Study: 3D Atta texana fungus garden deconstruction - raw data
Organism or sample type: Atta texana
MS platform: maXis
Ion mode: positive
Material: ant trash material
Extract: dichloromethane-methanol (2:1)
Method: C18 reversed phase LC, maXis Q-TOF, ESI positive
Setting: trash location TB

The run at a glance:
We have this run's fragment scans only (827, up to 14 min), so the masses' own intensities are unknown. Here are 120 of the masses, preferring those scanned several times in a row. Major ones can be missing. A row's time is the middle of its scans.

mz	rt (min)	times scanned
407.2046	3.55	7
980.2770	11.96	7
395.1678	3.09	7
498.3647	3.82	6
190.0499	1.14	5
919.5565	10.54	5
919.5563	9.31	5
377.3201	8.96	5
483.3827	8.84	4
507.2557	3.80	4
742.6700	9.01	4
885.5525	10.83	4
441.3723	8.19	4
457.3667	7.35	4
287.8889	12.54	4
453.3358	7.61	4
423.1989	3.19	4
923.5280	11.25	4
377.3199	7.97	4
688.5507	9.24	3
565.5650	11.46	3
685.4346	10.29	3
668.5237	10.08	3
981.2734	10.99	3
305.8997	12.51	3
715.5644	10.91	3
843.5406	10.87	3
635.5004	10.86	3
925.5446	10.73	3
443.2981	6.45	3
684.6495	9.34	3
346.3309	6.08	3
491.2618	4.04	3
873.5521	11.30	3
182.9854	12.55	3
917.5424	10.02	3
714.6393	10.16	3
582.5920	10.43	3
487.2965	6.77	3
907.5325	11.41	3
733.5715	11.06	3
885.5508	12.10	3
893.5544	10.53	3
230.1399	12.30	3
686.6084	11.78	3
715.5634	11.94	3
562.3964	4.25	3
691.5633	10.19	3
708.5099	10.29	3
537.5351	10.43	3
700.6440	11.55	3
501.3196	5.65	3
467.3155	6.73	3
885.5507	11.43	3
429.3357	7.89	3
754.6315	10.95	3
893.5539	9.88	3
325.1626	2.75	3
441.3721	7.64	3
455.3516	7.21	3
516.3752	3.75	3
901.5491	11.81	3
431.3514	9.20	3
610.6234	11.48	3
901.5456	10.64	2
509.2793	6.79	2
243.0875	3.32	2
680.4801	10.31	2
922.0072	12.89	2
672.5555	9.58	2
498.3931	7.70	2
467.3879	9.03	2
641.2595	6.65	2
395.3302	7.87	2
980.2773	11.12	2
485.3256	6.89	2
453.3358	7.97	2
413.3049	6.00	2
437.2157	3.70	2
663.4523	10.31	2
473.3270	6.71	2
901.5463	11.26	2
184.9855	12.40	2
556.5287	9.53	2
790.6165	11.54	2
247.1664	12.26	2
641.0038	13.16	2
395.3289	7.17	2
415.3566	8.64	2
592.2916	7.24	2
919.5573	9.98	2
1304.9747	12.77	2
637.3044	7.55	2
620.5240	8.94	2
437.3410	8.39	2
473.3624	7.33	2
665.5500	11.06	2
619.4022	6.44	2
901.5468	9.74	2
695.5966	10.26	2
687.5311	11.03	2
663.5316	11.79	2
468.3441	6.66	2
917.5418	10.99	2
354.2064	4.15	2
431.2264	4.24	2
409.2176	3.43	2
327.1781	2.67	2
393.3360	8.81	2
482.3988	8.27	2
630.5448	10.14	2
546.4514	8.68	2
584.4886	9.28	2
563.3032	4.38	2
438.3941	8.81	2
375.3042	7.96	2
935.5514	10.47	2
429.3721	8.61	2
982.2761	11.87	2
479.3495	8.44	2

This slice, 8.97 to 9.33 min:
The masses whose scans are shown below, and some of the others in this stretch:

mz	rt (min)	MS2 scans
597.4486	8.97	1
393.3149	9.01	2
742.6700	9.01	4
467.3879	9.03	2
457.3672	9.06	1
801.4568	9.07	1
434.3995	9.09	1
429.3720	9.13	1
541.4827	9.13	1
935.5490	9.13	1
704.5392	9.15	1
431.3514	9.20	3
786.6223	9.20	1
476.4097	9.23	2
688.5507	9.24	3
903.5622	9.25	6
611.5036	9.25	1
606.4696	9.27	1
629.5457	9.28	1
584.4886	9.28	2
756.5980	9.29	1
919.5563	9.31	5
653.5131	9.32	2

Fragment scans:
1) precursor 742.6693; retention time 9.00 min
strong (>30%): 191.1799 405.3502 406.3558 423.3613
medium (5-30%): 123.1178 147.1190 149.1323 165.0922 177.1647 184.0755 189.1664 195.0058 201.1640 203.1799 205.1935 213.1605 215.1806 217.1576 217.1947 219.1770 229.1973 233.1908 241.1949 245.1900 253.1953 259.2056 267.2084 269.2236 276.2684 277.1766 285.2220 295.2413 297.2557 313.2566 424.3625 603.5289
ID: Likely formula C48H84O4 ([M+NH4]+, ion C48H88NO4+). (p = 0.92). Class: Prenol lipids. This scan alone may not settle the call.
Assigned peaks:
405.3502 C30H45+
295.2413 C22H31+
285.2220 C20H29O+
276.2684 C19H34N+
259.2056 C18H27O+
253.1953 C19H25+
245.1900 C17H25O+
241.1949 C18H25+
233.1908 C16H25O+
217.1947 C16H25+
217.1576 C15H21O+
203.1799 C15H23+
201.1640 C15H21+
191.1799 C14H23+
184.0755 C12H10NO+
149.1323 C11H17+

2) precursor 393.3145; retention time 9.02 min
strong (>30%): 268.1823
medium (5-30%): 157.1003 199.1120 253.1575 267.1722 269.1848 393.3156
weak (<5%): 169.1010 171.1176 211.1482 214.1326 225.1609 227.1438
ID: Ion formula probably C28H41O+. This scan alone may not settle the call. (p = 0.84).
Chance of each structure for C28H40O [M+H]+:
34% Ergosta-4,6,8(14),22-tetraen-3-one, CC(C)C(C)C=CC(C)C1CCC2=C3C=CC4=CC(=O)CCC4(C)C3CCC21C
5% C=C1C(=CC=C2CCCC3(C)C2CCC3C(C)C=CC=CC=O)CC(C)CC1C
61% not listed
Assigned peaks:
393.3156 C28H41O+ precursor
268.1823 C19H24O+•
253.1575 C18H21O+
227.1438 C16H19O+
211.1482 C16H19+
199.1120 C14H15O+
171.1176 C13H15+
169.1010 C13H13+
157.1003 C12H13+

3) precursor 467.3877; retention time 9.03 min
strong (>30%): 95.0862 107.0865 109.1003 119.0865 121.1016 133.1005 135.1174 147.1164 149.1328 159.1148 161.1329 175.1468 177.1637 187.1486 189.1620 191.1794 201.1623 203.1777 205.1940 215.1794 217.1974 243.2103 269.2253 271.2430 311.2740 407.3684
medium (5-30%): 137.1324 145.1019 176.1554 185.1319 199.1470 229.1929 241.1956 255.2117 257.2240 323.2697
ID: Likely formula C32H50O2 ([M+H]+, ion C32H51O2+). (p = 0.85). Class: Prenol lipids.
Assigned peaks:
407.3684 C30H47+ loss of C2H4O2
311.2740 C23H35+
271.2430 C20H31+
269.2253 C20H29+
255.2117 C19H27+
243.2103 C18H27+
241.1956 C18H25+
215.1794 C16H23+
205.1940 C15H25+
199.1470 C15H19+
191.1794 C14H23+
187.1486 C14H19+
185.1319 C14H17+
177.1637 C13H21+
176.1554 C13H20+•
161.1329 C12H17+
149.1328 C11H17+
147.1164 C11H15+
145.1019 C11H13+
137.1324 C10H17+
135.1174 C10H15+
133.1005 C10H13+
121.1016 C9H13+
109.1003 C8H13+
95.0862 C7H11+

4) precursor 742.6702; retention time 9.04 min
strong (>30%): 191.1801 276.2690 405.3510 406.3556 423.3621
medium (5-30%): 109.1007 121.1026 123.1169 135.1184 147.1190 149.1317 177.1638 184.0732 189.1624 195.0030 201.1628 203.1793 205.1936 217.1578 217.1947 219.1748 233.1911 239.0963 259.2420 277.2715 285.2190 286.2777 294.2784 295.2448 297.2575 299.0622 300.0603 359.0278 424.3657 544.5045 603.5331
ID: Composition C48H88NO4+; not identified further. (p = 0.99).
Assigned peaks:
603.5331 C39H71O4+
405.3510 C30H45+
297.2575 C22H33+
294.2784 C19H36NO+
276.2690 C19H34N+
259.2420 C19H31+
219.1748 C15H23O+
217.1947 C16H25+
217.1578 C15H21O+
203.1793 C15H23+
201.1628 C15H21+
191.1801 C14H23+
177.1638 C13H21+
149.1317 C11H17+
123.1169 C9H15+
109.1007 C8H13+

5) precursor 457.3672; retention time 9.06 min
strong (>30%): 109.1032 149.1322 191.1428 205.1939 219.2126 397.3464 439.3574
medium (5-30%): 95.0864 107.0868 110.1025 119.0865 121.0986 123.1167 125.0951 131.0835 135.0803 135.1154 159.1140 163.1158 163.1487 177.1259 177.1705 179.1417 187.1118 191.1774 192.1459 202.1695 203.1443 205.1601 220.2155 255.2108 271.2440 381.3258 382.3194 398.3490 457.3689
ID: Losses from the precursor: H2O to 439.3574, C2H4O2 to 397.3464. By mass alone: 163.1487 C12H19+, 149.1322 C11H17+, 135.0803 C9H11O+, 123.1167 C9H15+. No confident formula. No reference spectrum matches.

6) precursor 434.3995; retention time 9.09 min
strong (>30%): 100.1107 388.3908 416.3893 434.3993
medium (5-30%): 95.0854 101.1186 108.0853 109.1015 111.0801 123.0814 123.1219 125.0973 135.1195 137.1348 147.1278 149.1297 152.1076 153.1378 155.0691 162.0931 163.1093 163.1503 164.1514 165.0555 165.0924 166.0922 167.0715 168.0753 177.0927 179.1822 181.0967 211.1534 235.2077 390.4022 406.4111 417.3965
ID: Ion formula probably C28H52NO2+.

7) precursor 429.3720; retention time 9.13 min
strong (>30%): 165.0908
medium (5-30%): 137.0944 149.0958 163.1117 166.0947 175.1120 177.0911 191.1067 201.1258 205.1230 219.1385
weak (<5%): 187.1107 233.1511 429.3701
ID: Composition C29H49O2+; not identified further. (p = 0.98). Class: Prenol lipids.
Chance of each structure for C29H48O2 [M+H]+:
26% Cc1c(C)c2c(c(C)c1O)CCC(C)(C=CCC(C)CCCC(C)CCCC(C)C)O2
74% not listed
Assigned peaks:
429.3701 C29H49O2+ precursor
219.1385 C14H19O2+
205.1230 C13H17O2+
191.1067 C12H15O2+
187.1107 C13H15O+
177.0911 C11H13O2+
175.1120 C12H15O+
165.0908 C10H13O2+
163.1117 C11H15O+
149.0958 C10H13O+

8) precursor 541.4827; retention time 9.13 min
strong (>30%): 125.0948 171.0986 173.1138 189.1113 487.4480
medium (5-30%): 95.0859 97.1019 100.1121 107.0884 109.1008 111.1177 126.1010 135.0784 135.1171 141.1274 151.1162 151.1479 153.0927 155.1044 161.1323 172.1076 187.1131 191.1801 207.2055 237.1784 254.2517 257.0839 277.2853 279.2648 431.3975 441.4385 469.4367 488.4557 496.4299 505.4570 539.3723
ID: Ion formula probably C33H65O5+. (p = 0.58).
Assigned peaks:
487.4480 C33H59O2+ loss of 3 H2O
191.1801 C14H23+
189.1113 C9H17O4+
161.1323 C12H17+
151.1479 C11H19+
141.1274 C9H17O+
135.1171 C10H15+
111.1177 C8H15+
109.1008 C8H13+
97.1019 C7H13+
95.0859 C7H11+

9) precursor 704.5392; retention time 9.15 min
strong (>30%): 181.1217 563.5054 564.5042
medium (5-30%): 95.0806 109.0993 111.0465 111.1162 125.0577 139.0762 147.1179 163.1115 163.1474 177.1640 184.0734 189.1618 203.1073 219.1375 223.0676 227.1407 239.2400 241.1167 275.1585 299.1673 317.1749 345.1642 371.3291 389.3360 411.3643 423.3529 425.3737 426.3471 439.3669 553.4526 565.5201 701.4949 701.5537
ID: By mass alone: 163.1474 C12H19+, 111.1162 C8H15+. No confident formula. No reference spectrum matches.

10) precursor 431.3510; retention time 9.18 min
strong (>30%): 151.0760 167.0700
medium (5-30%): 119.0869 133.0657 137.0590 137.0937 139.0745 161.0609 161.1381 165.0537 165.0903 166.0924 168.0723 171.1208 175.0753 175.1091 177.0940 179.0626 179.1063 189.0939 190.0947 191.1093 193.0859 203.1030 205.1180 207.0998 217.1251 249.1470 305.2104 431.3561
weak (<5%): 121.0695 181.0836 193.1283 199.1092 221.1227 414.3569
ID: Ion formula probably C28H47O3+. (p = 0.72).
Chance of each structure for C28H46O3 [M+H]+:
11% CC1=C(C)C2=C(CCC(C)(CCCC(C)CCCC(C)CCCC(C)C)O2)C(=O)C1=O
6% CC(=CCC1=C(O)C(C)=C(C)C(=O)C1=O)CCCC(C)CCCC(C)CCCC(C)C
5% Cc1c(O)cc2c(c1C)OC(C)(CCCC(C)CCCC(C)CCCC(C)C)CC2=O
3% Cc1c(O)cc2c(c1C=O)OC(C)(CCCC(C)CCCC(C)CCCC(C)C)CC2
75% not listed
Assigned peaks:
431.3561 C28H47O3+ precursor
305.2104 C19H29O3+
249.1470 C15H21O3+
193.0859 C11H13O3+
179.1063 C11H15O2+
175.0753 C11H11O2+
167.0700 C9H11O3+
165.0903 C10H13O2+
165.0537 C9H9O3+
151.0760 C9H11O2+
139.0745 C8H11O2+
137.0590 C8H9O2+

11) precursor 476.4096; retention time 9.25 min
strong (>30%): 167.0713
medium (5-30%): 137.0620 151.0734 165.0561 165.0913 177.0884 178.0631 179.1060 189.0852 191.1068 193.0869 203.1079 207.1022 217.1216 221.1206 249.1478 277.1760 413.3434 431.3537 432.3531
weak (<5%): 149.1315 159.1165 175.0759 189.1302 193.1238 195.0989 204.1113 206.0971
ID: Ion formula probably C30H54NO3+. This scan alone may not settle the call.

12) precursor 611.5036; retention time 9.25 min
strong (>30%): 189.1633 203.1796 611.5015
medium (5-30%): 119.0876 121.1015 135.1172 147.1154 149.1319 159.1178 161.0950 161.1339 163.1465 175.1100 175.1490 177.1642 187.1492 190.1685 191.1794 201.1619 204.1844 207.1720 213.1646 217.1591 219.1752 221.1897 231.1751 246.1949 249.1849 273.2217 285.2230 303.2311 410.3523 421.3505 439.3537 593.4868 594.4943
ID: Composition C40H67O4+; not identified further. (p = 0.96).
Assigned peaks:
611.5015 C40H67O4+ precursor
410.3523 C29H46O+•
303.2311 C20H31O2+
273.2217 C19H29O+
249.1849 C16H25O2+
231.1751 C16H23O+
221.1897 C15H25O+
219.1752 C15H23O+
217.1591 C15H21O+
213.1646 C16H21+
203.1796 C15H23+
191.1794 C14H23+
189.1633 C14H21+
177.1642 C13H21+
161.0950 C11H13O+
149.1319 C11H17+
135.1172 C10H15+
121.1015 C9H13+

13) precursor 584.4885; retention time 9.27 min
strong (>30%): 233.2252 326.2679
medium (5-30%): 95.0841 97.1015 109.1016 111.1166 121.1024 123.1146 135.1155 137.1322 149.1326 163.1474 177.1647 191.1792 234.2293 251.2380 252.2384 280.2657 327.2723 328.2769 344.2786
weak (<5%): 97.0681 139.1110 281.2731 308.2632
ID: Likely formula C34H65NO6 ([M+H]+, ion C34H66NO6+). (p = 0.87). Class: Carboxylic acids and derivatives.
Chance of each structure for C34H65NO6 [M+H]+:
19% CC(C)CCCCCCCCCCCC(CC(=O)NCC(=O)O)OC(=O)CC(O)CCCCCCCCCC(C)C (in silico)
81% not listed
Assigned peaks:
344.2786 C19H38NO4+
326.2679 C19H36NO3+
251.2380 C17H31O+
233.2252 C17H29+
191.1792 C14H23+
163.1474 C12H19+
149.1326 C11H17+
139.1110 C9H15O+
137.1322 C10H17+
111.1166 C8H15+
109.1016 C8H13+
97.1015 C7H13+

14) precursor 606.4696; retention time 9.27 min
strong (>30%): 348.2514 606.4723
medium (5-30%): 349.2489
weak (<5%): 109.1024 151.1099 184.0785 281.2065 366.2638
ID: Elutes with scan 13, and together they fit one molecule, C34H65NO6, as [M+H]+ there and [M+Na]+ here. The ion is then C34H65NNaO6+.
Assigned peaks:
606.4723 C34H65NNaO6+ precursor
366.2638 C21H36NO4+
348.2514 C19H35NNaO3+
151.1099 C8H16NaO+

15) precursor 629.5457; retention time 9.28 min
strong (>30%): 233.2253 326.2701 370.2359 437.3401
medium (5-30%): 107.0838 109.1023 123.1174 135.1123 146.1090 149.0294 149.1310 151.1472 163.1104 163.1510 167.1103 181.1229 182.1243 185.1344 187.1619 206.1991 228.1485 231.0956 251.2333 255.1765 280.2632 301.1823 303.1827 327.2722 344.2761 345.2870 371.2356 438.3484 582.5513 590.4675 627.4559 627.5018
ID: By mass alone: 151.1472 C11H19+, 135.1123 C5H15N2O2+, 123.1174 C9H15+. No confident formula. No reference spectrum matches.

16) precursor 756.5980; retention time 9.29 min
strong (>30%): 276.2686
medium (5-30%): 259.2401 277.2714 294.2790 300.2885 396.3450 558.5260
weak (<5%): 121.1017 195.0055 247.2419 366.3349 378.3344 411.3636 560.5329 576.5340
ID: Likely formula C43H81NO9 ([M+H]+, ion C43H82NO9+). (p = 0.98). Class: Sphingolipids.
Assigned peaks:
576.5340 C37H70NO3+
558.5260 C37H68NO2+
411.3636 C29H47O+
396.3450 C24H46NO3+
378.3344 C24H44NO2+
366.3349 C23H44NO2+
300.2885 C18H38NO2+
294.2790 C19H36NO+
276.2686 C19H34N+
247.2419 C18H31+
121.1017 C9H13+

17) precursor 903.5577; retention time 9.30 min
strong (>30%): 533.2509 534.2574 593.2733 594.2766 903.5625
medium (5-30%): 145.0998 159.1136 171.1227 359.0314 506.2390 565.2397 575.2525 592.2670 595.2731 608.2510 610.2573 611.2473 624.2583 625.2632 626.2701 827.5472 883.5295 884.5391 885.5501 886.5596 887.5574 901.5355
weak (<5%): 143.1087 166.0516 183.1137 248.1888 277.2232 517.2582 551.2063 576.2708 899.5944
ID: Ion formula probably C55H75N4O7+. (p = 0.63).
Assigned peaks:
903.5625 C55H75N4O7+ precursor
886.5596 C55H74N4O6+•
885.5501 C55H73N4O6+ loss of H2O
827.5472 C53H71N4O4+ loss of C2H4O3
625.2632 C35H37N4O7+
624.2583 C35H36N4O7+•
611.2473 C34H35N4O7+
610.2573 C35H36N3O7+
593.2733 C35H37N4O5+
592.2670 C37H38NO6+
576.2708 C32H38N3O7+
551.2063 C34H31O7+
534.2574 C30H36N3O6+
533.2509 C32H37O7+
277.2232 C12H29N4O3+
159.1136 C7H15N2O2+

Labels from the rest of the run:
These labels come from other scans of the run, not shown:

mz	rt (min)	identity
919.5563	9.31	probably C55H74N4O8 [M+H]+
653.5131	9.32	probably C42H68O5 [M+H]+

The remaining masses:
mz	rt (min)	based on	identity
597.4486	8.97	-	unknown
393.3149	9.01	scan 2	tentatively C28H41O+
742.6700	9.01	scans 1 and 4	probably C48H84O4 [M+NH4]+
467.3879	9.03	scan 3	probably C32H50O2 [M+H]+
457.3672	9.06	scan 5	unknown
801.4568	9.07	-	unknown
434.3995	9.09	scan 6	tentatively C28H52NO2+
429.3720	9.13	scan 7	C29H49O2+
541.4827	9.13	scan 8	tentatively C33H65O5+
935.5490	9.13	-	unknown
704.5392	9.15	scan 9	unknown
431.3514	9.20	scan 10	tentatively C28H47O3+
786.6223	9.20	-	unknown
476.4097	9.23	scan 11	tentatively C30H54NO3+
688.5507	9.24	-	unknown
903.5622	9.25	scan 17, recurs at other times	tentatively C55H75N4O7+ (perhaps background, or a peak's tail)
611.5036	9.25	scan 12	C40H67O4+
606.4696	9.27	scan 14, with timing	probably [M+Na]+ of the molecule that gives 584.4886 (C34H65NO6)
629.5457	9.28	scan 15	unknown
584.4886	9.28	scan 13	probably C34H65NO6 [M+H]+
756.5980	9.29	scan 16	probably C43H81NO9 [M+H]+

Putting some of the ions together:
- At 9.28 min, 2 masses probably come from one molecule, C34H65NO6: 584.4886 [M+H]+ and 606.4696 [M+Na]+.